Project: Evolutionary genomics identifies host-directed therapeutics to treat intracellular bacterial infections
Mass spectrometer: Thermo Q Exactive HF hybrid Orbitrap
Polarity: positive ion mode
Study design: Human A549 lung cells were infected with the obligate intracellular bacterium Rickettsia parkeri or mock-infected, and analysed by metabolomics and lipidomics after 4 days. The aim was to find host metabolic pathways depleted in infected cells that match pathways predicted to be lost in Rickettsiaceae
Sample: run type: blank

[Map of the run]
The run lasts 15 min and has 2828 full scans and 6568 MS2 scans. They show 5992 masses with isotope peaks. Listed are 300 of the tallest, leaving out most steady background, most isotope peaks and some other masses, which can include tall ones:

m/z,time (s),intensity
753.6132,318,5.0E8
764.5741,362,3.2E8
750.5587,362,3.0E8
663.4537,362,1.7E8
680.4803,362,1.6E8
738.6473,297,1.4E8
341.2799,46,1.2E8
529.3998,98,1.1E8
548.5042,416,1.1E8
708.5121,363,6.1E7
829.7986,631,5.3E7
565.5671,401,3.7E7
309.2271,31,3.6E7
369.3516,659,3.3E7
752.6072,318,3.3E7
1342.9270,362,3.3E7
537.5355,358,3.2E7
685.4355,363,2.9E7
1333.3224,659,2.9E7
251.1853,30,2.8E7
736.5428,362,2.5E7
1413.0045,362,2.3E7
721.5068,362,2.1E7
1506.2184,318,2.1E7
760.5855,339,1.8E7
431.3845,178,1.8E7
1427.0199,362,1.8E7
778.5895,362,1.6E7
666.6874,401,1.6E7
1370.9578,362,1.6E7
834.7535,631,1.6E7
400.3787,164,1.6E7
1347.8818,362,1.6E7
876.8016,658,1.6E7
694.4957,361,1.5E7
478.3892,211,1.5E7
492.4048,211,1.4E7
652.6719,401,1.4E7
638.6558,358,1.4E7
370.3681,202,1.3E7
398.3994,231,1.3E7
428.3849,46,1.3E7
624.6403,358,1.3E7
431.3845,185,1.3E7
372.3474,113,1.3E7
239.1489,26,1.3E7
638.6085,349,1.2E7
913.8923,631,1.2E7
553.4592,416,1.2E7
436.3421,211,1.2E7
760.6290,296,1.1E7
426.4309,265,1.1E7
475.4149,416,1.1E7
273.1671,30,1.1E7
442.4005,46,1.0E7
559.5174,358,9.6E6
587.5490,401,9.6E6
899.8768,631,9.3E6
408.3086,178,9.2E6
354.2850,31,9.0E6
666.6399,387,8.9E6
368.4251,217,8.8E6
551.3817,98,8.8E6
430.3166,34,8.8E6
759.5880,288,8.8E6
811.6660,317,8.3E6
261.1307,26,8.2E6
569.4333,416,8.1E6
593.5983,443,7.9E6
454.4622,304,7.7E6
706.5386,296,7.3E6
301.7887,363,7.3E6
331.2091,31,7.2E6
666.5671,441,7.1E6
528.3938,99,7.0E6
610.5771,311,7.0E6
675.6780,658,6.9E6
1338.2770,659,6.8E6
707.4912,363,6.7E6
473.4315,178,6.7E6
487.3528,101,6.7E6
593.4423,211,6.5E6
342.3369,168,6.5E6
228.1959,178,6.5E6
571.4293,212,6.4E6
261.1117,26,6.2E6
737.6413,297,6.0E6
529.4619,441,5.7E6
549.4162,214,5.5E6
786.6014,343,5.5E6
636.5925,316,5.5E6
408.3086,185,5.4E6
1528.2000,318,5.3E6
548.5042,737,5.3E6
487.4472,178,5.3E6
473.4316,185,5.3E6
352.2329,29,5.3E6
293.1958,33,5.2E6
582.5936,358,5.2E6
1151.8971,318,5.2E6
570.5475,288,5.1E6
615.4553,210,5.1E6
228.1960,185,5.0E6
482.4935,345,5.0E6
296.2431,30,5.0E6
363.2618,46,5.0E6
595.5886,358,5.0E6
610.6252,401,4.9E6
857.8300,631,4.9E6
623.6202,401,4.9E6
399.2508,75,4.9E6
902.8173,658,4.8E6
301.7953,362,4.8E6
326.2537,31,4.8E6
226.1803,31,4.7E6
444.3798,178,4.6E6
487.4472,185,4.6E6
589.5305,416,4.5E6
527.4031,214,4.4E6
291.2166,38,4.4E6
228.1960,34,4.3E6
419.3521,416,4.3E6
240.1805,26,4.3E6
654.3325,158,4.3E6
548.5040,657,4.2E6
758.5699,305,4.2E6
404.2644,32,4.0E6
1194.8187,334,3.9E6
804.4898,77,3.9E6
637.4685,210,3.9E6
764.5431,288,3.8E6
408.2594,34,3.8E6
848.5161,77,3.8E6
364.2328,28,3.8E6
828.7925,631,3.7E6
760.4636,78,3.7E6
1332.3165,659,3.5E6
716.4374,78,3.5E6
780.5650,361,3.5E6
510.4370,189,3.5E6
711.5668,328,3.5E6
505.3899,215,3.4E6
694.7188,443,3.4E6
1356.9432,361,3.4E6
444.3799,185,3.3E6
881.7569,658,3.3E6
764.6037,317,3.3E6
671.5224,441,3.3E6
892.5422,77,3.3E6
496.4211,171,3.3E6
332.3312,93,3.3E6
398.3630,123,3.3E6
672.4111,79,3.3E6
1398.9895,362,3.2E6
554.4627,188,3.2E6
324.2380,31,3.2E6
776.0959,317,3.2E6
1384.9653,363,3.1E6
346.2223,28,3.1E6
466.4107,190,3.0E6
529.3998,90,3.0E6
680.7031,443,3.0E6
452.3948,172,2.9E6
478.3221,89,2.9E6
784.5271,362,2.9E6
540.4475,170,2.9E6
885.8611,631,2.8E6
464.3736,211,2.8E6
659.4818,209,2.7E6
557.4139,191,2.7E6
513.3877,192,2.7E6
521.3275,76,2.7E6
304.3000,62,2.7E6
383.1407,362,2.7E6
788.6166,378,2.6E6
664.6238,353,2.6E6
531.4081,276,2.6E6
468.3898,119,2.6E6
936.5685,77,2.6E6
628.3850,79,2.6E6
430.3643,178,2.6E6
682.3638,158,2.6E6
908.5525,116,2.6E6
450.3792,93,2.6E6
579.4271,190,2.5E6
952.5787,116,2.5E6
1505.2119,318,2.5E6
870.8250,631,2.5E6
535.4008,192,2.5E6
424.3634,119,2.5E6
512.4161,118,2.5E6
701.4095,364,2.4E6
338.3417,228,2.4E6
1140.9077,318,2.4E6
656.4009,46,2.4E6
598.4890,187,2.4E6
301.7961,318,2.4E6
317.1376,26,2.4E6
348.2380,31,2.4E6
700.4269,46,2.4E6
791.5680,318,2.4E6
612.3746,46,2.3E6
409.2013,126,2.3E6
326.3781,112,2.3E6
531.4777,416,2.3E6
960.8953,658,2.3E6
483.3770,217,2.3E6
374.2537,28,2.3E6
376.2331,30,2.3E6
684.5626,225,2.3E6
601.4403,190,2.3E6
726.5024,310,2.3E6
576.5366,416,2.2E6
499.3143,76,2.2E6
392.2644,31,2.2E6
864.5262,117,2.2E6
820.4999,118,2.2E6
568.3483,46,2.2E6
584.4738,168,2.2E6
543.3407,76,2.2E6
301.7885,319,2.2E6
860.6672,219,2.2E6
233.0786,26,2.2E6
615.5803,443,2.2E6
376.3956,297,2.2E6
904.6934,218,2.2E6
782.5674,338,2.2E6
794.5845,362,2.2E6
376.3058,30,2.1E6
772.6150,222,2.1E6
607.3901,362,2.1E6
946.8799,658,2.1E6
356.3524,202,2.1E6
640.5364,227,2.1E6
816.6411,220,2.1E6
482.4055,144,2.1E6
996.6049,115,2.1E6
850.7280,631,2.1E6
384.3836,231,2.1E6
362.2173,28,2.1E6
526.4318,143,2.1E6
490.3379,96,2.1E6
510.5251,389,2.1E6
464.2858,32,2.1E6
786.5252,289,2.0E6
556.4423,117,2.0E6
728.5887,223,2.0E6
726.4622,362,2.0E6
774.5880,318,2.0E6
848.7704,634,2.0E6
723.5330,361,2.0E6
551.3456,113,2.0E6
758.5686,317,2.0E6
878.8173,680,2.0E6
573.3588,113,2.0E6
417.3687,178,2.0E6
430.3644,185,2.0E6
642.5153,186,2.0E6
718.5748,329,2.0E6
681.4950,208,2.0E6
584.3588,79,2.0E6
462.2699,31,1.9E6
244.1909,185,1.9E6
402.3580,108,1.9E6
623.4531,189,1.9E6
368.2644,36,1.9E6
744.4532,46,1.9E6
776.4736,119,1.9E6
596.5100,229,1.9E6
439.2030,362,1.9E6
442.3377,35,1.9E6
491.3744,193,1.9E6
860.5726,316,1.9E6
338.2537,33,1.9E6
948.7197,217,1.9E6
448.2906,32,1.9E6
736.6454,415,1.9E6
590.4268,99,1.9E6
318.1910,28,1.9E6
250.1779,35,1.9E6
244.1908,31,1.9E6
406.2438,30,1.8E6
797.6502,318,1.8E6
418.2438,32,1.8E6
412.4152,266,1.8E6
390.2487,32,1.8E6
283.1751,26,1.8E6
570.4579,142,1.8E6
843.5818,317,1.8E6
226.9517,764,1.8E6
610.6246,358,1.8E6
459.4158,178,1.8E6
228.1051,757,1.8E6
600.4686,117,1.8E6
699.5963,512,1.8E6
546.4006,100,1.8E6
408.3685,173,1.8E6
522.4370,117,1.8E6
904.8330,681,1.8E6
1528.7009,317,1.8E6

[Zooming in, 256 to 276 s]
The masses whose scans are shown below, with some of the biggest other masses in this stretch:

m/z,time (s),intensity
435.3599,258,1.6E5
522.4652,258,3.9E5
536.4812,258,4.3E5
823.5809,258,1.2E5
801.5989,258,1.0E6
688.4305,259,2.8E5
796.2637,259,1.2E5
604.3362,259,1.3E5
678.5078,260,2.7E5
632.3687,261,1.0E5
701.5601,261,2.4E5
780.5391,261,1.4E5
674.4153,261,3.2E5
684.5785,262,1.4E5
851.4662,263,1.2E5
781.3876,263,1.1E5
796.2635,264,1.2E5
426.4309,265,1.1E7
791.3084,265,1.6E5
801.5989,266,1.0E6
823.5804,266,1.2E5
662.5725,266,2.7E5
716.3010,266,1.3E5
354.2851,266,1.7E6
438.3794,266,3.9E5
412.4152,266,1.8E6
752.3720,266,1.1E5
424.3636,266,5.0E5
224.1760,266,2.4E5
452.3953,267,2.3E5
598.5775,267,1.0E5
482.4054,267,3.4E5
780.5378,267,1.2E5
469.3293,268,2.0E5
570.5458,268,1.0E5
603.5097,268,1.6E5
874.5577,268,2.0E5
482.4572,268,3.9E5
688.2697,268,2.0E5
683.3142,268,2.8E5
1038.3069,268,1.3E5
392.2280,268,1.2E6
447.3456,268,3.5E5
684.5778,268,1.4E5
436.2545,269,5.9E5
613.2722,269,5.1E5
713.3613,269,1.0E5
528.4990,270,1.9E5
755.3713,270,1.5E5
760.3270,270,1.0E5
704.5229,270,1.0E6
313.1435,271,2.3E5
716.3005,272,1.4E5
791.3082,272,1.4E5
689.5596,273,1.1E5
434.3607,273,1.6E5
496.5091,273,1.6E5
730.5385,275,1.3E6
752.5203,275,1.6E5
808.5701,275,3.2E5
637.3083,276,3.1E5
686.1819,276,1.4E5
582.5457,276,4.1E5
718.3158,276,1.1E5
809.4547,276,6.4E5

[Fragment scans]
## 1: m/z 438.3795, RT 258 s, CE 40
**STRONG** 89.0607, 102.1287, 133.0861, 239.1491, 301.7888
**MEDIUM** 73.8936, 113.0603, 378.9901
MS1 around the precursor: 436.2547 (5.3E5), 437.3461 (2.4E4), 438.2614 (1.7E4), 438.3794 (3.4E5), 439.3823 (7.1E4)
The ion is C23H52NO6+. Class: Organooxygen compounds.
Assigned peaks: 113.0603: C6H9O2+

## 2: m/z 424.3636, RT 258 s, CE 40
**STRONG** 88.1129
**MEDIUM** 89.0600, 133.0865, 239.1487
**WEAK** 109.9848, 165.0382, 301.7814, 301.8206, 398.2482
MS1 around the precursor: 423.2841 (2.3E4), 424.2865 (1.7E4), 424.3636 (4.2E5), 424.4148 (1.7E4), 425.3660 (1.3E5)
Tentative composition C22H50NO6+. Class: Organooxygen compounds.

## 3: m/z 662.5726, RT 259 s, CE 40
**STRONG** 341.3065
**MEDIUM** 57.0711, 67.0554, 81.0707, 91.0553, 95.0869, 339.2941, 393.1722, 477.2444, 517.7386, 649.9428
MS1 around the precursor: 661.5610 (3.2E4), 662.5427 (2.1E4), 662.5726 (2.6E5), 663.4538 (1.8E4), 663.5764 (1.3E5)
Tentative composition C41H76NO5+.
Assigned peaks: 57.0711: C4H9+ | 67.0554: C5H7+ | 81.0707: C6H9+ | 91.0553: C7H7+ | 95.0869: C7H11+ | 339.2941: C24H37N+• | 341.3065: C21H41O3+

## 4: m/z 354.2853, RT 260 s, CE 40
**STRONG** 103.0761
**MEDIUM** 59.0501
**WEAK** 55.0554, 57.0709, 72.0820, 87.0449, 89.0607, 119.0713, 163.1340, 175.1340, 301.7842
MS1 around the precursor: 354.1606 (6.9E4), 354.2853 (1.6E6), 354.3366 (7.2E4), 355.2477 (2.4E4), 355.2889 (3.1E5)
C17H40NO6+; most likely C17H36O6 as [M+NH4]+. No structure assigned. Class: Organooxygen compounds.
Ranked candidates for C17H36O6 [M+NH4]+: CCCCOCCOCCOCOCCOCCOCCCC: 0.38 | not listed: 0.62
Assigned peaks: 57.0709: C4H9+ | 59.0501: C3H7O+ | 87.0449: C4H7O2+ | 103.0761: C5H11O2+

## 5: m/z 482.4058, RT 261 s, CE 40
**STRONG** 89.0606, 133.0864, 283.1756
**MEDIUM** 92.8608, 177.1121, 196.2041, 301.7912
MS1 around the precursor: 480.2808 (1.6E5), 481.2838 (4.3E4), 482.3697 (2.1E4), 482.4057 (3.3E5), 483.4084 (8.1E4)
C25H56NO7+; most likely C25H52O7 as [M+NH4]+. No structure assigned.

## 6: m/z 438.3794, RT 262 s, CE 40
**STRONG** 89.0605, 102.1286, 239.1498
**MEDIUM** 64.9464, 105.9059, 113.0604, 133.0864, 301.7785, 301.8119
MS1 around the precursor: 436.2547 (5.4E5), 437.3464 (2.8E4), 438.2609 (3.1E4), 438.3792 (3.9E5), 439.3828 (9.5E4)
Tentative composition C23H52NO6+. Class: Organooxygen compounds.
Assigned peaks: 113.0604: C6H9O2+ | 239.1498: C10H23O6+

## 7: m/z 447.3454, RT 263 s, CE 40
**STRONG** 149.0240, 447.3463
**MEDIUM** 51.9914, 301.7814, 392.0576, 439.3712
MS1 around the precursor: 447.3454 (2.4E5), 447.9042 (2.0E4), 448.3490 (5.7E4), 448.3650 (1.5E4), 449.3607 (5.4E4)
Tentative composition C26H48NaO4+. A better scan would help confirm this.

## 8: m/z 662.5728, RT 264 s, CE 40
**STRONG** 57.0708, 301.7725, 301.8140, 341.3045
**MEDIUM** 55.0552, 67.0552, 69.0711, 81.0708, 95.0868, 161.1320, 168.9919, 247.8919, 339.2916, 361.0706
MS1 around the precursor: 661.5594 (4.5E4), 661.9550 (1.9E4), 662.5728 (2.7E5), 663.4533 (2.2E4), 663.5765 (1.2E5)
Tentative composition C41H76NO5+.

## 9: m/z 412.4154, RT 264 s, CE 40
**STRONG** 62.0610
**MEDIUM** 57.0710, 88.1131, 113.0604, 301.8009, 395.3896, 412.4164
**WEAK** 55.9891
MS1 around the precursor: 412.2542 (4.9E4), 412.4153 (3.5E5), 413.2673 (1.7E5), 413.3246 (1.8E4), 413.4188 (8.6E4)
NAE 24:0, C26H53NO2, [M+H]+; N-acylethanolamine by its class-specific fragments.
Assigned peaks: 57.0710: C4H9+ | 62.0610: C2H8NO+ | 88.1131: C5H14N+ | 113.0604: C6H9O2+ | 395.3896: C26H51O2+ | 412.4164: precursor

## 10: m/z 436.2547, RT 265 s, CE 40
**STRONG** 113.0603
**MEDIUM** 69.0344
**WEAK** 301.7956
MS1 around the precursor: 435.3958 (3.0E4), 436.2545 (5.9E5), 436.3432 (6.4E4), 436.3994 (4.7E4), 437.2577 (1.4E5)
[M+NH4]+ of C20H34O9; a weak lead is C=C(C)C(=O)OCCOCCOCCOCCOCCOCCOC(=O)C(=C)C or something close to it. Class: Carboxylic acids and derivatives.
Ranked candidates for C20H34O9 [M+NH4]+: C=C(C)C(=O)OCCOCCOCCOCCOCCOCCOC(=O)C(=C)C: 0.30 | not listed: 0.70
Assigned peaks: 69.0344: C4H5O+ | 113.0603: C6H9O2+

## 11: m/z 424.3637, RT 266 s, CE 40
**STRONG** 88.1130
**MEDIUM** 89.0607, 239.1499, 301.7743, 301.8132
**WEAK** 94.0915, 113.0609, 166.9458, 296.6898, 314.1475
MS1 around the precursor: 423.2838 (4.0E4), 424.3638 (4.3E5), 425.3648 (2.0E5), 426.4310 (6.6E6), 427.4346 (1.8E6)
Tentative composition C22H50NO6+. Class: Organooxygen compounds.
Assigned peaks: 113.0609: C6H9O2+ | 239.1499: C10H23O6+

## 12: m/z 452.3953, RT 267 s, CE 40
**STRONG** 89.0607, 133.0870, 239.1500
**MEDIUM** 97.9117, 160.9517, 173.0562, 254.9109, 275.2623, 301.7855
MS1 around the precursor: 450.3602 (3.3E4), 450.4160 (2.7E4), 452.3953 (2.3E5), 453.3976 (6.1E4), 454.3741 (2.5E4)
Tentative composition C24H54NO6+. This spectrum alone may not be enough to confirm it.
Ranked candidates for C24H50O6 [M+NH4]+: CCCCCCCCCCCCCCOCCOCCOCCOCCOCCO: 0.24 | not listed: 0.76
Assigned peaks: 239.1500: C10H23O6+

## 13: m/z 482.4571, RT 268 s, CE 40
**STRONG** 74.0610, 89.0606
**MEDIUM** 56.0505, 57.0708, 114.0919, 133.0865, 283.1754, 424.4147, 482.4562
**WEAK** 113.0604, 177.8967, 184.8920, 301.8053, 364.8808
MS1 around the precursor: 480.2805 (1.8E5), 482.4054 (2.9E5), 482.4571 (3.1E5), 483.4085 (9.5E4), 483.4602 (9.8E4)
Tentative composition C30H60NO3+.
Assigned peaks: 56.0505: C3H6N+ | 57.0708: C4H9+ | 74.0610: C3H8NO+ | 113.0604: C6H9O2+ | 114.0919: C6H12NO+ | 482.4562: precursor

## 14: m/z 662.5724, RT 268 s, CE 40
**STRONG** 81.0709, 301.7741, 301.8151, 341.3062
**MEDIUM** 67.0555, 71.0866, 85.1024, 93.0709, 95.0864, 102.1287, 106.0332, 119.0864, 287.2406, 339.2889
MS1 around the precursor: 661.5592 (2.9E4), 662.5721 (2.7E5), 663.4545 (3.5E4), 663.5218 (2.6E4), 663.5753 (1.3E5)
Tentative composition C41H76NO5+.
Assigned peaks: 67.0555: C5H7+ | 71.0866: C5H11+ | 81.0709: C6H9+ | 85.1024: C6H13+ | 93.0709: C7H9+ | 95.0864: C7H11+ | 119.0864: C9H11+ | 341.3062: C21H41O3+

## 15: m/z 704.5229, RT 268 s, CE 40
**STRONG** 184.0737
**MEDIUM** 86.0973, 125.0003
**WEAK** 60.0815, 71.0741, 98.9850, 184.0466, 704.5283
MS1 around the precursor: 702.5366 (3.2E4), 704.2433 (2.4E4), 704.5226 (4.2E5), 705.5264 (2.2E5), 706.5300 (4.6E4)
[M+H]+ of PC 30:1, C38H74NO8P (rule-based lipid annotation). Only the total of carbons and double bonds is known.
Assigned peaks: 60.0815: C3H10N+ | 86.0973: C5H12N+ | 125.0003: C2H6O4P+ | 184.0737: C5H15NO4P+ | 704.5283: precursor

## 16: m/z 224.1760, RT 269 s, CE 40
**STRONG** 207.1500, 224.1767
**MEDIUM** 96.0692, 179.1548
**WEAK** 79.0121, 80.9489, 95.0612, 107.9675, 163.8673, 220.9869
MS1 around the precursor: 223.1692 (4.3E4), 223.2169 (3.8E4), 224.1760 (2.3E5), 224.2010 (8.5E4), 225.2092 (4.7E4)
The ion is C12H22N3O+.
Assigned peaks: 95.0612: C5H7N2+ | 179.1548: C11H19N2+ | 207.1500: C12H19N2O+ | 224.1767: precursor

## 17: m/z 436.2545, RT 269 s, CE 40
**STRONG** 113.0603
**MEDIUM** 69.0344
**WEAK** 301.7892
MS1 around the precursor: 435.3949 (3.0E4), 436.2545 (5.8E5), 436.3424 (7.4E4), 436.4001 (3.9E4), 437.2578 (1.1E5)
C20H38NO9+; most likely C20H34O9 as [M+NH4]+. No structure assigned. Class: Carboxylic acids and derivatives.
Ranked candidates for C20H34O9 [M+NH4]+: C=C(C)C(=O)OCCOCCOCCOCCOCCOCCOC(=O)C(=C)C: 0.57 | not listed: 0.43
Assigned peaks: 69.0344: C4H5O+ | 113.0603: C6H9O2+

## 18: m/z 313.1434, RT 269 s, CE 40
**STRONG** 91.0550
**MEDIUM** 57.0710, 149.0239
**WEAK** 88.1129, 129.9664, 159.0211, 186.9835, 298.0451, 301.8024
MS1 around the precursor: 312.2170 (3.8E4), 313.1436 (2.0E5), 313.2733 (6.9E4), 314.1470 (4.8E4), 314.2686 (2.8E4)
[M+H]+ of C19H20O4; probably Benzyl butyl phthalate, CCCCOC(=O)c1ccccc1C(=O)OCc1ccccc1 or a near isomer. Class: Benzene and substituted derivatives.
Assigned peaks: 57.0710: C4H9+ | 91.0550: C7H7+ | 149.0239: C8H5O3+

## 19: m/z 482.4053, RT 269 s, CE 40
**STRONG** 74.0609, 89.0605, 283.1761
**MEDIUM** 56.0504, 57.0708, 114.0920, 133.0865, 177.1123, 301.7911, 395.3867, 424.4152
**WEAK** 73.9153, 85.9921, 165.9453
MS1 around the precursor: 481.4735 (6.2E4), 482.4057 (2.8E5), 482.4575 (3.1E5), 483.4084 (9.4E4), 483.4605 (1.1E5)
Tentative composition C25H56NO7+. The spectrum may be mixed.
Assigned peaks: 57.0708: C4H9+ | 283.1761: C12H27O7+

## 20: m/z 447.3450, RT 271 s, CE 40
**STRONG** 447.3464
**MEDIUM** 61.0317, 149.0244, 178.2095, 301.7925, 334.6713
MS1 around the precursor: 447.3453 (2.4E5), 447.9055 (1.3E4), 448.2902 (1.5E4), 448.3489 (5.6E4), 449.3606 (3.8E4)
Tentative composition C26H48NaO4+.

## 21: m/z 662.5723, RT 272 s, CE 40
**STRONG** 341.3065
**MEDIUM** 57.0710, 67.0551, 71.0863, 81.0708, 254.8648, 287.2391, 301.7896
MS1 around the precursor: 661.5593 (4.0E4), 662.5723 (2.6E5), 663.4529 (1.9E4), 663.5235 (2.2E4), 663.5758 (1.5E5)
C41H76NO5+; most likely C41H72O5 as [M+NH4]+. No structure assigned.
Assigned peaks: 57.0710: C4H9+ | 67.0551: C5H7+ | 71.0863: C5H11+ | 81.0708: C6H9+ | 287.2391: C20H31O+ | 341.3065: C21H41O3+

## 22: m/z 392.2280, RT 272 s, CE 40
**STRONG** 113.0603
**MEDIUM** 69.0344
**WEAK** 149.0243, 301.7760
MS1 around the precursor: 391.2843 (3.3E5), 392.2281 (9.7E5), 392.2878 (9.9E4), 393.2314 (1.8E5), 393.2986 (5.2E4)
Tentatively C=C(C)C(=O)OCCOCCOCCOCCOCCOC(=O)C(=C)C (C18H30O8, [M+NH4]+).
Ranked candidates for C18H30O8 [M+NH4]+: C=C(C)C(=O)OCCOCCOCCOCCOCCOC(=O)C(=C)C: 0.68 | not listed: 0.32
Assigned peaks: 69.0344: C4H5O+ | 113.0603: C6H9O2+ | 149.0243: C8H5O3+

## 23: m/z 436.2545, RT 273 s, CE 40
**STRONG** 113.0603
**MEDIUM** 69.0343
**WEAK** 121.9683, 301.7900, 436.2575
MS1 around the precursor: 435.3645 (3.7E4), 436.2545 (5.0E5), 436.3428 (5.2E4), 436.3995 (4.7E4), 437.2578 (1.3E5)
C20H38NO9+; most likely C20H34O9 as [M+NH4]+. No structure assigned. Class: Carboxylic acids and derivatives.
Ranked candidates for C20H34O9 [M+NH4]+: C=C(C)C(=O)OCCOCCOCCOCCOCCOCCOC(=O)C(=C)C: 0.57 | not listed: 0.43
Assigned peaks: 69.0343: C4H5O+ | 113.0603: C6H9O2+ | 436.2575: precursor

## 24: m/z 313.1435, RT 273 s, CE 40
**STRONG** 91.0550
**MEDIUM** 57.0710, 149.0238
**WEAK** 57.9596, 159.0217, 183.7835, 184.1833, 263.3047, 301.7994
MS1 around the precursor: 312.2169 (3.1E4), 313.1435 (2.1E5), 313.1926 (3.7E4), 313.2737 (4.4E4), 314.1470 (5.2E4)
[M+H]+ of C19H20O4; probably Benzyl butyl phthalate, CCCCOC(=O)c1ccccc1C(=O)OCc1ccccc1 or a near isomer. Class: Benzene and substituted derivatives.
Assigned peaks: 57.0710: C4H9+ | 91.0550: C7H7+ | 149.0238: C8H5O3+

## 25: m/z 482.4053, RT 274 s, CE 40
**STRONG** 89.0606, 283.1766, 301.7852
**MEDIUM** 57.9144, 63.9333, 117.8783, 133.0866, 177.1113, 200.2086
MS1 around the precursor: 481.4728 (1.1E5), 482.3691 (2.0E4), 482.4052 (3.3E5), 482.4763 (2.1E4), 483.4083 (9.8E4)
C25H56NO7+; most likely C25H52O7 as [M+NH4]+. No structure assigned. Class: Organooxygen compounds. A better scan would help confirm this.
Ranked candidates for C25H52O7 [M+NH4]+: CCCCCCCCCCCCCOCCOCCOCCOCCOCCOCCO: 0.25 | CCCCCCCCCCCC(C)OCCOCCOCCOCCOCCOCCO (in silico): 0.05 | not listed: 0.70
Assigned peaks: 283.1766: C12H27O7+

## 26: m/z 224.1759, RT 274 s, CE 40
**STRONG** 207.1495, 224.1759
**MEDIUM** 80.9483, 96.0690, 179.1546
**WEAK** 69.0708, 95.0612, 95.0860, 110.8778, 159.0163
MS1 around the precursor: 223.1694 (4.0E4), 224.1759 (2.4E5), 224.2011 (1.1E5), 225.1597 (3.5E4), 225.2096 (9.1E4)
Tentative composition C12H22N3O+. This spectrum alone may not be enough to confirm it.

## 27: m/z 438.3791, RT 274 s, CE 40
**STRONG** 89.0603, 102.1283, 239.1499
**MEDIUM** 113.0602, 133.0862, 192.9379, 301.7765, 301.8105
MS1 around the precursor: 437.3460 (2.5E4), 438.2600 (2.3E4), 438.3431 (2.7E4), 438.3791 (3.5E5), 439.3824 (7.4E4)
Tentative composition C23H52NO6+. Class: Organooxygen compounds.
Assigned peaks: 113.0602: C6H9O2+ | 239.1499: C10H23O6+

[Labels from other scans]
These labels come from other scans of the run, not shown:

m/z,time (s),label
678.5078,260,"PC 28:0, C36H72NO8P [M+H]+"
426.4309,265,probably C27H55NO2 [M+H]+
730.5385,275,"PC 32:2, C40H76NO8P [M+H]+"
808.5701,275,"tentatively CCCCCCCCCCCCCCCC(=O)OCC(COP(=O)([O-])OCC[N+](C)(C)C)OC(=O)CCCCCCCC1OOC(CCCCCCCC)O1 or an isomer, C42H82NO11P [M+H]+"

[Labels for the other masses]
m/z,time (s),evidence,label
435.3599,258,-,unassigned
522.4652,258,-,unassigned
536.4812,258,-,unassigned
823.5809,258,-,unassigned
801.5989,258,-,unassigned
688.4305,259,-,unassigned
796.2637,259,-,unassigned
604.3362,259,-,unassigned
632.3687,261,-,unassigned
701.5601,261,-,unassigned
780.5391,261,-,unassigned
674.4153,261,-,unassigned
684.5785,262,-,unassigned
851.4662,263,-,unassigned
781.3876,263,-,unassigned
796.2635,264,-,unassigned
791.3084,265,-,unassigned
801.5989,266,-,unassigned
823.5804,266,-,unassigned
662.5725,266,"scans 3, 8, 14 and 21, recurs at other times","probably C41H72O5 [M+NH4]+ (perhaps background, or a peak's tail)"
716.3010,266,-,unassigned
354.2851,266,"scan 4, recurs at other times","probably C17H36O6 [M+NH4]+ (perhaps background, or a peak's tail)"
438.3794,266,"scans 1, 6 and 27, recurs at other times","C23H52NO6+ (perhaps background, or a peak's tail)"
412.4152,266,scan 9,"NAE 24:0, C26H53NO2 [M+H]+"
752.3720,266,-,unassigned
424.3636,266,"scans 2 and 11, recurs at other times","tentatively C22H50NO6+ (perhaps background, or a peak's tail)"
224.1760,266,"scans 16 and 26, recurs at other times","C12H22N3O+ (perhaps background, or a peak's tail)"
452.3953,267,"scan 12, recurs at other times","tentatively C24H54NO6+ (perhaps background, or a peak's tail)"
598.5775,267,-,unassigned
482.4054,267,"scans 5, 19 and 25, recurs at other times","probably C25H52O7 [M+NH4]+ (perhaps background, or a peak's tail)"
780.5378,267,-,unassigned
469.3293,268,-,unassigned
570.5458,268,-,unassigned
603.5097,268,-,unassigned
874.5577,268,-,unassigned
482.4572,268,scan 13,tentatively C30H60NO3+
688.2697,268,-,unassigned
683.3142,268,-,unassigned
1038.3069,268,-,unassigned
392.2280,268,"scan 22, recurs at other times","tentatively C=C(C)C(=O)OCCOCCOCCOCCOCCOC(=O)C(=C)C, C18H30O8 [M+NH4]+, usually a lab contaminant (perhaps background, or a peak's tail)"
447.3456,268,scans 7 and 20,tentatively C26H48NaO4+
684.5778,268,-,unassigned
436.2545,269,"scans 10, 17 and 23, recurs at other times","tentatively C=C(C)C(=O)OCCOCCOCCOCCOCCOCCOC(=O)C(=C)C or an isomer, C20H34O9 [M+NH4]+, usually a lab contaminant (perhaps background, or a peak's tail)"
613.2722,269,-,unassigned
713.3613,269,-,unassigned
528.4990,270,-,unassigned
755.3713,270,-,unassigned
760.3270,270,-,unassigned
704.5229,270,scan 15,"PC 30:1, C38H74NO8P [M+H]+"
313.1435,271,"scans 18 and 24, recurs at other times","likely Benzyl butyl phthalate or an isomer, C19H20O4 [M+H]+, usually a lab contaminant (perhaps background, or a peak's tail)"
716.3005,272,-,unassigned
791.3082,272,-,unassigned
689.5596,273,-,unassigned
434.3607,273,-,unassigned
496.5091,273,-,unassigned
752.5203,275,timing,probably [M+Na]+ of the molecule that gives 730.5385 (PC 32:2)
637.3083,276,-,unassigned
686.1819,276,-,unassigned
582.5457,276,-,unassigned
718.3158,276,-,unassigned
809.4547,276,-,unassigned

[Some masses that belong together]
- At 275 s, 2 masses probably come from one molecule, PC 32:2 (C40H76NO8P): 730.5385 [M+H]+ and 752.5203 [M+Na]+.